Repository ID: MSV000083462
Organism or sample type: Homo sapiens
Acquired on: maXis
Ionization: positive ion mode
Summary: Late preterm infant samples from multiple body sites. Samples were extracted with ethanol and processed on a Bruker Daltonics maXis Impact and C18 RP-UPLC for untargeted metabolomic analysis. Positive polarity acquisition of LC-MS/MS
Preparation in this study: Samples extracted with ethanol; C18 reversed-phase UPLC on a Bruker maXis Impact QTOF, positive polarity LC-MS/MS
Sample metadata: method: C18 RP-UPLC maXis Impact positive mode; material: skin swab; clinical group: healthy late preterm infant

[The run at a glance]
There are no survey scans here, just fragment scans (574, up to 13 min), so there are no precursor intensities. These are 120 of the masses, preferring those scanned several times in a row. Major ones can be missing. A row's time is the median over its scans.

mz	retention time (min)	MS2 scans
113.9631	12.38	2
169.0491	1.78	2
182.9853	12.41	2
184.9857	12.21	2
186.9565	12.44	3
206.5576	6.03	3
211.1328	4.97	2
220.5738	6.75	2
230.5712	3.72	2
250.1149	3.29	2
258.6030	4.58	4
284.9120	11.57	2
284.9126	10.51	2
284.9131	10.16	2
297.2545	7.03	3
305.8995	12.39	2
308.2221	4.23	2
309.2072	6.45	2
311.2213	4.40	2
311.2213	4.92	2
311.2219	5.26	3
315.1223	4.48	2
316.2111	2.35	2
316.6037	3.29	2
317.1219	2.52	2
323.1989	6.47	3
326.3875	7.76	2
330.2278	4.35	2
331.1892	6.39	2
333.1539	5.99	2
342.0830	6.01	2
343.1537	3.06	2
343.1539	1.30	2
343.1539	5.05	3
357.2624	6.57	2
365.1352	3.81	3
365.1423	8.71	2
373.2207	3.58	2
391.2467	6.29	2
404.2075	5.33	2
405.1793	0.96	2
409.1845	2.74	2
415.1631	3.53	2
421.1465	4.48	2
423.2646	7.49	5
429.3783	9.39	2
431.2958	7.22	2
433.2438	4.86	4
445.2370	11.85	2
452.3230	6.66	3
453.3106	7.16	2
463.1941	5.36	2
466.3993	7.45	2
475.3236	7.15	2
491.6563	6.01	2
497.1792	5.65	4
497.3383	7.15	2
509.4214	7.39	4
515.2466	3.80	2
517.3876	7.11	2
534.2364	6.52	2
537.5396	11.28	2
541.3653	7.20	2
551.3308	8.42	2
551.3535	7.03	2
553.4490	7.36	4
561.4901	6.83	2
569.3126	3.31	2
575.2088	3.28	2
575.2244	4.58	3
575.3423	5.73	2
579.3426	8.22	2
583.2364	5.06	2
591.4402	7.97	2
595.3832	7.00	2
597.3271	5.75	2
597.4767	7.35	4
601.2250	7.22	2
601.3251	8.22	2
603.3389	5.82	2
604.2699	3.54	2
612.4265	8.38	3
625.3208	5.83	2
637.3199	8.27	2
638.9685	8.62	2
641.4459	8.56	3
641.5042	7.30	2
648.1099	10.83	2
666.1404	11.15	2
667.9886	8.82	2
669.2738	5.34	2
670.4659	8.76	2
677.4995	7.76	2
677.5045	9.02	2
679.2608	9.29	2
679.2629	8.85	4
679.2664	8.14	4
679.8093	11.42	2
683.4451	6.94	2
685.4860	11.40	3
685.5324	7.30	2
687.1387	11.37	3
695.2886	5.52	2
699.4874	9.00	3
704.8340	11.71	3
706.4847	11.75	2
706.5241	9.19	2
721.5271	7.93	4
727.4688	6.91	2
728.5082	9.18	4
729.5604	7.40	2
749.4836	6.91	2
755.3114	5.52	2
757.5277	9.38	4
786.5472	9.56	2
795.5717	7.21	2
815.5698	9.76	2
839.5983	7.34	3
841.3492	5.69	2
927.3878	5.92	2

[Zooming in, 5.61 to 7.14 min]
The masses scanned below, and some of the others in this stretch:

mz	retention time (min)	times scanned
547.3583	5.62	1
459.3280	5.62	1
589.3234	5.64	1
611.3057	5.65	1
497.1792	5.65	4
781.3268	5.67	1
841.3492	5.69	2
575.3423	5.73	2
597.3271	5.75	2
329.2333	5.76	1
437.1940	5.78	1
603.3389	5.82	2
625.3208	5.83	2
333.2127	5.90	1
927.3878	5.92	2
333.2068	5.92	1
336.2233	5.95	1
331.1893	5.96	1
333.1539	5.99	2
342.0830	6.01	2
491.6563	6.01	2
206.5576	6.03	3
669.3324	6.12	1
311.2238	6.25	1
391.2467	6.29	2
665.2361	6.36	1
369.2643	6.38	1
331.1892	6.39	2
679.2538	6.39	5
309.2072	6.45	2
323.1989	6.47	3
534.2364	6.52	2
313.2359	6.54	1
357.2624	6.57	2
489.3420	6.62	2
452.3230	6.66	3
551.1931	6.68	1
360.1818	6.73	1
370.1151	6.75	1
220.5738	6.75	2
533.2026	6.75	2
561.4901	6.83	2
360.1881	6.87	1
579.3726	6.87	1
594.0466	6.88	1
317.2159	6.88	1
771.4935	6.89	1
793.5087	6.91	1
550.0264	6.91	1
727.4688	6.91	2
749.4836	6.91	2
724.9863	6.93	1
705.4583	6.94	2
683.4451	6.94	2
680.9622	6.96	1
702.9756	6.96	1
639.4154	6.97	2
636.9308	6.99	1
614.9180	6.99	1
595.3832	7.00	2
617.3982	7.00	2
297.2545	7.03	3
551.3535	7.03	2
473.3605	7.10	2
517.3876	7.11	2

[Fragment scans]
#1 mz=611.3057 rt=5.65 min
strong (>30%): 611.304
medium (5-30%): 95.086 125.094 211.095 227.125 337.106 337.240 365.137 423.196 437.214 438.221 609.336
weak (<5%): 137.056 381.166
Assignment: Tentative composition C29H48NaO12+.
Peak assignments:
  95.086 C7H11+
  125.094 C6H14NaO+
  137.056 C6H10NaO2+
  227.125 C10H20NaO4+
  423.196 C20H32NaO8+
  611.304 C29H48NaO12+ (precursor)

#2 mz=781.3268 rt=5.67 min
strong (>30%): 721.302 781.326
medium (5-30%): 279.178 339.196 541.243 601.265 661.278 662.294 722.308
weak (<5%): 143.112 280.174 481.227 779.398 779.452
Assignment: Ion C36H54NaO17+, likely [M+Na]+ of C36H54O17; structure open.
Peak assignments:
  279.178 C13H27O6+
  601.265 C30H42NaO11+
  721.302 C34H50NaO15+
  781.326 C36H54NaO17+ (precursor)

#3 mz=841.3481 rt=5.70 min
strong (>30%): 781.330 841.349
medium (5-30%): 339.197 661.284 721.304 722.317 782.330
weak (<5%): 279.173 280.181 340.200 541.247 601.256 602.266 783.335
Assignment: Neutral losses: C2H4O2 to 781.330, C6H12O6 to 661.284. No formula scored well. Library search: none.

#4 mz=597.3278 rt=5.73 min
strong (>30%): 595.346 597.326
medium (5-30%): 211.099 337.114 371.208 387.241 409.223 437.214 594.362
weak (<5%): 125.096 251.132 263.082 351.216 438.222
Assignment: Composition C29H50NaO11+; not identified further. A better scan would help confirm this.

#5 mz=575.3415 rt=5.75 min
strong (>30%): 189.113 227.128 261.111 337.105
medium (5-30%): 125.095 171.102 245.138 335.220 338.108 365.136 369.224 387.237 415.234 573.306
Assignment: Tentative composition C29H51O11+.
Peak assignments:
  125.095 C8H13O+
  171.102 C9H15O3+
  189.113 C9H17O4+
  227.128 C12H19O4+
  245.138 C12H21O5+
  261.111 C15H17O4+
  335.220 C20H31O4+
  369.224 C20H33O6+
  387.237 C20H35O7+
  415.234 C21H35O8+

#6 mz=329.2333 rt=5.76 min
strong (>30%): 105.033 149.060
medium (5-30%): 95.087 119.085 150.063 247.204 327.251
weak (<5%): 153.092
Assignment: Tentative composition C18H33O5+. Another ion of the same compound would help confirm this.
Peak assignments:
  95.087 C7H11+
  105.033 C7H5O+
  119.085 C9H11+
  149.060 C9H9O2+
  153.092 C9H13O2+
  247.204 C17H27O+

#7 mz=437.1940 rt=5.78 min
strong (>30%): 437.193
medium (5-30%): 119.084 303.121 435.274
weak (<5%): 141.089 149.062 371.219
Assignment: Tentative composition C24H30NaO6+. A better scan would help confirm this.

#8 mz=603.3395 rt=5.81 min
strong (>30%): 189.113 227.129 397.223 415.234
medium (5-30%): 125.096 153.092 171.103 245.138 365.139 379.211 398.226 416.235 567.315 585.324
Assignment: Tentative composition C30H51O12+.
Peak assignments:
  125.096 C8H13O+
  153.092 C9H13O2+
  171.103 C9H15O3+
  189.113 C9H17O4+
  227.129 C12H19O4+
  245.138 C12H21O5+
  379.211 C21H31O6+
  397.223 C21H33O7+
  415.234 C21H35O8+
  567.315 C30H47O10+
  585.324 C30H49O11+

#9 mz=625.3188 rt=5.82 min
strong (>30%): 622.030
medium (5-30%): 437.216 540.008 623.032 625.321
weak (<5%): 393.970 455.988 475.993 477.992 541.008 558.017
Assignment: Tentative composition C30H50NaO12+. A better scan would help confirm this. Much of the strong signal is not assigned to this ion.

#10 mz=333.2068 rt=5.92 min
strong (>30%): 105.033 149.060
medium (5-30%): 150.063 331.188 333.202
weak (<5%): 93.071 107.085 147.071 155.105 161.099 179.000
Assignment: Tentative composition C18H30NaO4+. Another ion of the same compound would help confirm this.
Peak assignments:
  149.060 C9H9O2+
  333.202 C18H30NaO4+ (precursor)

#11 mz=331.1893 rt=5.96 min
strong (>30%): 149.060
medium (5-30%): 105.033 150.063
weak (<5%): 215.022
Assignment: [M+Na]+ of C18H28O4; best candidate, uncertain: 2-(2-heptoxyethoxy)ethyl benzoate, CCCCCCCOCCOCCOC(=O)c1ccccc1.
Peak assignments:
  105.033 C7H5O+
  149.060 C9H9O2+
Candidates for C18H28O4 [M+Na]+, with the chance of each:
  2-(2-heptoxyethoxy)ethyl benzoate, CCCCCCCOCCOCCOC(=O)c1ccccc1, p=58%
  something else, p=42%

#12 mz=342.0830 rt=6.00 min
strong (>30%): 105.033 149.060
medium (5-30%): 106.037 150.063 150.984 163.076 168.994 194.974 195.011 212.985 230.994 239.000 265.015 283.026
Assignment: Probably not a sample metabolite as such: calcium adduct ion, CaC17H19N2OCl+.

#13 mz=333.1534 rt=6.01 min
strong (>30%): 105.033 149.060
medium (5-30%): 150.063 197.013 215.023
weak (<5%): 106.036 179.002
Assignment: [M+NH4]+ of C18H18O5; best candidate, uncertain: Diethylene glycol dibenzoate, O=C(OCCOCCOC(=O)c1ccccc1)c1ccccc1. What was isolated is the M+1 isotope of that ion.

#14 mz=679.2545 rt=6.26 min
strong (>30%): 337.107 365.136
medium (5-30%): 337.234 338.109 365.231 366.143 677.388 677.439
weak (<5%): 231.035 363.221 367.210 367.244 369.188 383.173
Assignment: Ion C38H40NaO10+, likely [2M+Na]+ of C19H20O5; structure open. Another ion of the same compound would help confirm this.

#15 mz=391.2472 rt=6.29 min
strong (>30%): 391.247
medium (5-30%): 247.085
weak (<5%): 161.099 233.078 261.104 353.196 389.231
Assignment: Tentative composition C23H35O5+. A better scan would help confirm this.

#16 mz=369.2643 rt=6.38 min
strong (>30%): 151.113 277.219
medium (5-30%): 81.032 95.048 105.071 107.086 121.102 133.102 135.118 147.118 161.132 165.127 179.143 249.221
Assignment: Probably MG 18:3;O, C21H36O5, as [M+H]+.
Peak assignments:
  81.032 C5H5O+
  95.048 C6H7O+
  105.071 C8H9+
  107.086 C8H11+
  121.102 C9H13+
  133.102 C10H13+
  135.118 C10H15+
  147.118 C11H15+
  151.113 C10H15O+
  161.132 C12H17+
  165.127 C11H17O+
  179.143 C12H19O+
  249.221 C17H29O+
  277.219 C18H29O2+

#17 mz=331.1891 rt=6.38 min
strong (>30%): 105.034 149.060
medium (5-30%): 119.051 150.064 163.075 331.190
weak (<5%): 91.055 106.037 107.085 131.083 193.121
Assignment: [M+Na]+ of C18H28O4; best candidate, uncertain: 2-(2-heptoxyethoxy)ethyl benzoate, CCCCCCCOCCOCCOC(=O)c1ccccc1.
Peak assignments:
  105.034 C7H5O+
  119.051 C8H7O+
  149.060 C9H9O2+
  163.075 C10H11O2+
  331.190 C18H28NaO4+ (precursor)
Candidates for C18H28O4 [M+Na]+, with the chance of each:
  2-(2-heptoxyethoxy)ethyl benzoate, CCCCCCCOCCOCCOC(=O)c1ccccc1, p=58%
  something else, p=42%

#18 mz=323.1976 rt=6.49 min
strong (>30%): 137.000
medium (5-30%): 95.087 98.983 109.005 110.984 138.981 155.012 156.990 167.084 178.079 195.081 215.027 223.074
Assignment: Tentative composition C15H32O5P+.
Peak assignments:
  95.087 C7H11+
  98.983 H4O4P+
  109.005 C2H6O3P+
  110.984 CH4O4P+
  137.000 C3H6O4P+
  138.981 C2H4O5P+
  223.074 C8H16O5P+
Candidates for C15H31O5P [M+H]+, with the chance of each:
  butyl 3-dibutoxyphosphorylpropanoate, CCCCOC(=O)CCP(=O)(OCCCC)OCCCC, p=35%
  butyl 2-dibutoxyphosphorylpropanoate, CCCCOC(=O)C(C)P(=O)(OCCCC)OCCCC, p=7%
  something else, p=58%

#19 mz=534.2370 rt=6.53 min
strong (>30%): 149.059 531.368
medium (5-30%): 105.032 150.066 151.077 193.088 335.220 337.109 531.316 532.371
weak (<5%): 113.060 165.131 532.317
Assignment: Ion C27H36NO10+, likely [M+NH4]+ of C27H32O10; structure open. Likely class: Benzene and substituted derivatives. A better scan would help confirm this.
Peak assignments:
  105.032 C7H5O+
  113.060 C6H9O2+
  149.059 C9H9O2+
  151.077 C9H11O2+
  193.088 C11H13O3+
  335.220 C20H31O4+
Candidates for C27H32O10 [M+NH4]+, with the chance of each:
  O=C(CCCC(=O)OCCOCCOC(=O)c1ccccc1)OCCOCCOC(=O)c1ccccc1 (in silico), p=13%
  CC(CC(=O)OCCOCCOC(=O)c1ccccc1)C(=O)OCCOCCOC(=O)c1ccccc1 (in silico), p=3%
  something else, p=84%

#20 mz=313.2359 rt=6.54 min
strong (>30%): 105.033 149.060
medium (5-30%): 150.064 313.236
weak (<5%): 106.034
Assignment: Candidate ion formulas, none certain: C16H34NaO4+, score 0.08. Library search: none.

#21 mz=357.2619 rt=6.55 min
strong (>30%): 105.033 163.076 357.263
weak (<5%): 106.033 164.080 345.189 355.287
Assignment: Candidate ion formulas, none certain: C20H37O5+, score 0.12. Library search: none.

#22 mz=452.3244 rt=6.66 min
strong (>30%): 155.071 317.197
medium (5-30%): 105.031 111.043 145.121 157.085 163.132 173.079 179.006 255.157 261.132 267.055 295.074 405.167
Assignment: [M+NH4]+ of C22H42O8; probably Bis[2-(2-butoxyethoxy)ethyl] hexandioate, CCCCOCCOCCOC(=O)CCCCC(=O)OCCOCCOCCCC or a near isomer.

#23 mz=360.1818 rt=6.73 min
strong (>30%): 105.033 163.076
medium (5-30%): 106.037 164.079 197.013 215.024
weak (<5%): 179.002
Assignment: [M+NH4]+ of C20H22O5; best candidate, uncertain: Di(propylene glycol) dibenzoate, CC(COCC(C)OC(=O)c1ccccc1)OC(=O)c1ccccc1. Likely class: Benzene and substituted derivatives.
Peak assignments:
  105.033 C7H5O+
  163.076 C10H11O2+
Candidates for C20H22O5 [M+NH4]+, with the chance of each:
  Di(propylene glycol) dibenzoate, CC(COCC(C)OC(=O)c1ccccc1)OC(=O)c1ccccc1, p=62%
  2-(2-benzoyloxypropoxy)propyl benzoate, CC(COC(=O)c1ccccc1)OCC(C)OC(=O)c1ccccc1, p=14%
  2-(1-benzoyloxypropan-2-yloxy)propyl benzoate, CC(COC(=O)c1ccccc1)OC(C)COC(=O)c1ccccc1, p=6%
  3-(3-benzoyloxypropoxy)propyl benzoate, O=C(OCCCOCCCOC(=O)c1ccccc1)c1ccccc1, p=4%
  something else, p=14%

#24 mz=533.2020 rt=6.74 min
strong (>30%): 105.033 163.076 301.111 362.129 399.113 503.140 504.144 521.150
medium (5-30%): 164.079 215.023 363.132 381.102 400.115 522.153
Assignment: Tentative composition C26H26FN8O4+. The call may need more than this one scan.
Candidates for C26H25FN8O4 [M+H]+, with the chance of each:
  C#CCN(Cc1cc2c(=O)[nH]c(C)nc2cc1C)c1ccc(C(=O)NC(CCc2nn[nH]n2)C(=O)O)c(F)c1, p=50%
  something else, p=50%

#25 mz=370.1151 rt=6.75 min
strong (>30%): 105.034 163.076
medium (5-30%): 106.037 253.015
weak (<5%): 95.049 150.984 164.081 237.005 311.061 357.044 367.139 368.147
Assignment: No formula scored well. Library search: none.

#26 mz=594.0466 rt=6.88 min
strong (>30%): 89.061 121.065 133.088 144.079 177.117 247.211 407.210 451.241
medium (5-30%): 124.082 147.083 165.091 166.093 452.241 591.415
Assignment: By mass alone: 89.061 C4H9O2+. Commonly read as 89.061 (polyethylene glycol unit), though other structures fit. No formula scored well. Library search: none.

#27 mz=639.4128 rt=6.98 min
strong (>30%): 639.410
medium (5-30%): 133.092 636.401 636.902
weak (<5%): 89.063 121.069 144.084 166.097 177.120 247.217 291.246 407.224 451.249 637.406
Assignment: Tentative composition C33H60NaO10+. A better scan would help confirm this.

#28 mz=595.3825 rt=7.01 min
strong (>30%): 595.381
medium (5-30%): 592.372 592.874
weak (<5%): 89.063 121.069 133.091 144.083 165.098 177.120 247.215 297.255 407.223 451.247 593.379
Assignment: Tentative composition C31H56NaO9+. A better scan would help confirm this.

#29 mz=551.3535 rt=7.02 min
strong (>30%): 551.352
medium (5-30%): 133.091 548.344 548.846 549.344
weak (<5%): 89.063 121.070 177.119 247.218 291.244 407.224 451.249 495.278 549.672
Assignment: Tentative composition C29H52NaO8+. Another ion of the same compound would help confirm this.

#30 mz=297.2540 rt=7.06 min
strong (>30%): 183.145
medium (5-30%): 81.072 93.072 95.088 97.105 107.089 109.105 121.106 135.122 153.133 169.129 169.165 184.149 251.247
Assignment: Neutral losses: CH2O2 to 251.247. By mass alone: 81.072 C6H9+. No formula scored well. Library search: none.

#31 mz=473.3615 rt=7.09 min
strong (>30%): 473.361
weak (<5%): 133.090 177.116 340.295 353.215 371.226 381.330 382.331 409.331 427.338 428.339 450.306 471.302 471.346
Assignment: Tentative composition C30H49O4+. A better scan would help confirm this.

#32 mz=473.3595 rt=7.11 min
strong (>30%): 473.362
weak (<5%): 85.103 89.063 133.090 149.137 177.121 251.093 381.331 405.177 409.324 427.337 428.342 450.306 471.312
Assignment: Tentative composition C30H49O4+. A better scan would help confirm this.

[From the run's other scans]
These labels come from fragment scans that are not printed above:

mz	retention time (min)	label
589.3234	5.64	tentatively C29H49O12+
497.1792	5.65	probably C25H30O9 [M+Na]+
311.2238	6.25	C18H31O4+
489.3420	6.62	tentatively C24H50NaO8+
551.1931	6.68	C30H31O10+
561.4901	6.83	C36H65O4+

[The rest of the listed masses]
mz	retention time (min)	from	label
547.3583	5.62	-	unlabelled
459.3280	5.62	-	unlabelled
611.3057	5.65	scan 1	tentatively C29H48NaO12+
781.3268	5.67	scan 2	probably C36H54O17 [M+Na]+
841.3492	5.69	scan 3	unlabelled
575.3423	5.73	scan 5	tentatively C29H51O11+
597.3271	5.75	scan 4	probably C29H50NaO11+
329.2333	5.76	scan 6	tentatively C18H33O5+
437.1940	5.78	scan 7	tentatively C24H30NaO6+
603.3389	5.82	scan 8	tentatively C30H51O12+
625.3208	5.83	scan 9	tentatively C30H50NaO12+ (the spectrum may be mixed)
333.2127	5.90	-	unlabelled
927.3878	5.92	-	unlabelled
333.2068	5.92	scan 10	tentatively C18H30NaO4+
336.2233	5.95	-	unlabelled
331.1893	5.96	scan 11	tentatively 2-(2-heptoxyethoxy)ethyl benzoate, C18H28O4 [M+Na]+, usually a lab contaminant
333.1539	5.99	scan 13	perhaps an isotope peak of C18H22NO5+
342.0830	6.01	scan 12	probably a calcium adduct ion
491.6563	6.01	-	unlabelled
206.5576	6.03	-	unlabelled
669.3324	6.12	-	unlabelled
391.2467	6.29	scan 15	tentatively C23H35O5+
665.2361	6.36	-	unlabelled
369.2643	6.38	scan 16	likely MG 18:3;O, C21H36O5 [M+H]+
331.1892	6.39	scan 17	tentatively 2-(2-heptoxyethoxy)ethyl benzoate, C18H28O4 [M+Na]+, usually a lab contaminant
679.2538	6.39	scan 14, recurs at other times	probably C19H20O5 [2M+Na]+ (perhaps background, or a peak's tail)
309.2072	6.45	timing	probably [M+H]+ of the molecule that gives 331.1892 (tentatively 2-(2-heptoxyethoxy)ethyl benzoate), usually a lab contaminant
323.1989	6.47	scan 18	tentatively C15H32O5P+
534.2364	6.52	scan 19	probably C27H32O10 [M+NH4]+
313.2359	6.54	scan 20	unlabelled
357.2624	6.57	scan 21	unlabelled
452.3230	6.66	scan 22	likely Bis[2-(2-butoxyethoxy)ethyl] hexandioate or an isomer, C22H42O8 [M+NH4]+, usually a lab contaminant
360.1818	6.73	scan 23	tentatively Di(propylene glycol) dibenzoate, C20H22O5 [M+NH4]+, usually a lab contaminant
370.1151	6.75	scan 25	unlabelled
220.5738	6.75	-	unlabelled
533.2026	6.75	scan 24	tentatively C26H26FN8O4+
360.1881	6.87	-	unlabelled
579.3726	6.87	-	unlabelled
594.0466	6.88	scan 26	unlabelled
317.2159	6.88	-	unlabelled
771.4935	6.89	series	probably an ethoxylated polymer, in a series 44.026 Da apart in neutral mass
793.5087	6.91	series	probably an ethoxylated polymer, in a series 44.026 Da apart in neutral mass
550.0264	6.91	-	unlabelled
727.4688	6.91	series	probably an ethoxylated polymer, in a series 44.026 Da apart in neutral mass
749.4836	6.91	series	probably an ethoxylated polymer, in a series 44.026 Da apart in neutral mass
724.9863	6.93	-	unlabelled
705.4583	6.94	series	probably an ethoxylated polymer, in a series 44.026 Da apart in neutral mass
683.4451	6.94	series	probably an ethoxylated polymer, in a series 44.026 Da apart in neutral mass
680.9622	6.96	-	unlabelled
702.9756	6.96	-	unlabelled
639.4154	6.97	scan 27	tentatively C33H60NaO10+
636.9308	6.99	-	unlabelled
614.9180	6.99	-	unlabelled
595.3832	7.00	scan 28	tentatively C31H56NaO9+
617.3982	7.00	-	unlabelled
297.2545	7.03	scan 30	unlabelled
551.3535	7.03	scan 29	tentatively C29H52NaO8+
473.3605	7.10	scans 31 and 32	tentatively C30H49O4+
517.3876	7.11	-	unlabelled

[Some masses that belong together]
- At 6.39 min, 2 masses probably come from one molecule, tentatively 2-(2-heptoxyethoxy)ethyl benzoate (C18H28O4), usually a lab contaminant: 331.1892 [M+Na]+ and 309.2072 [M+H]+.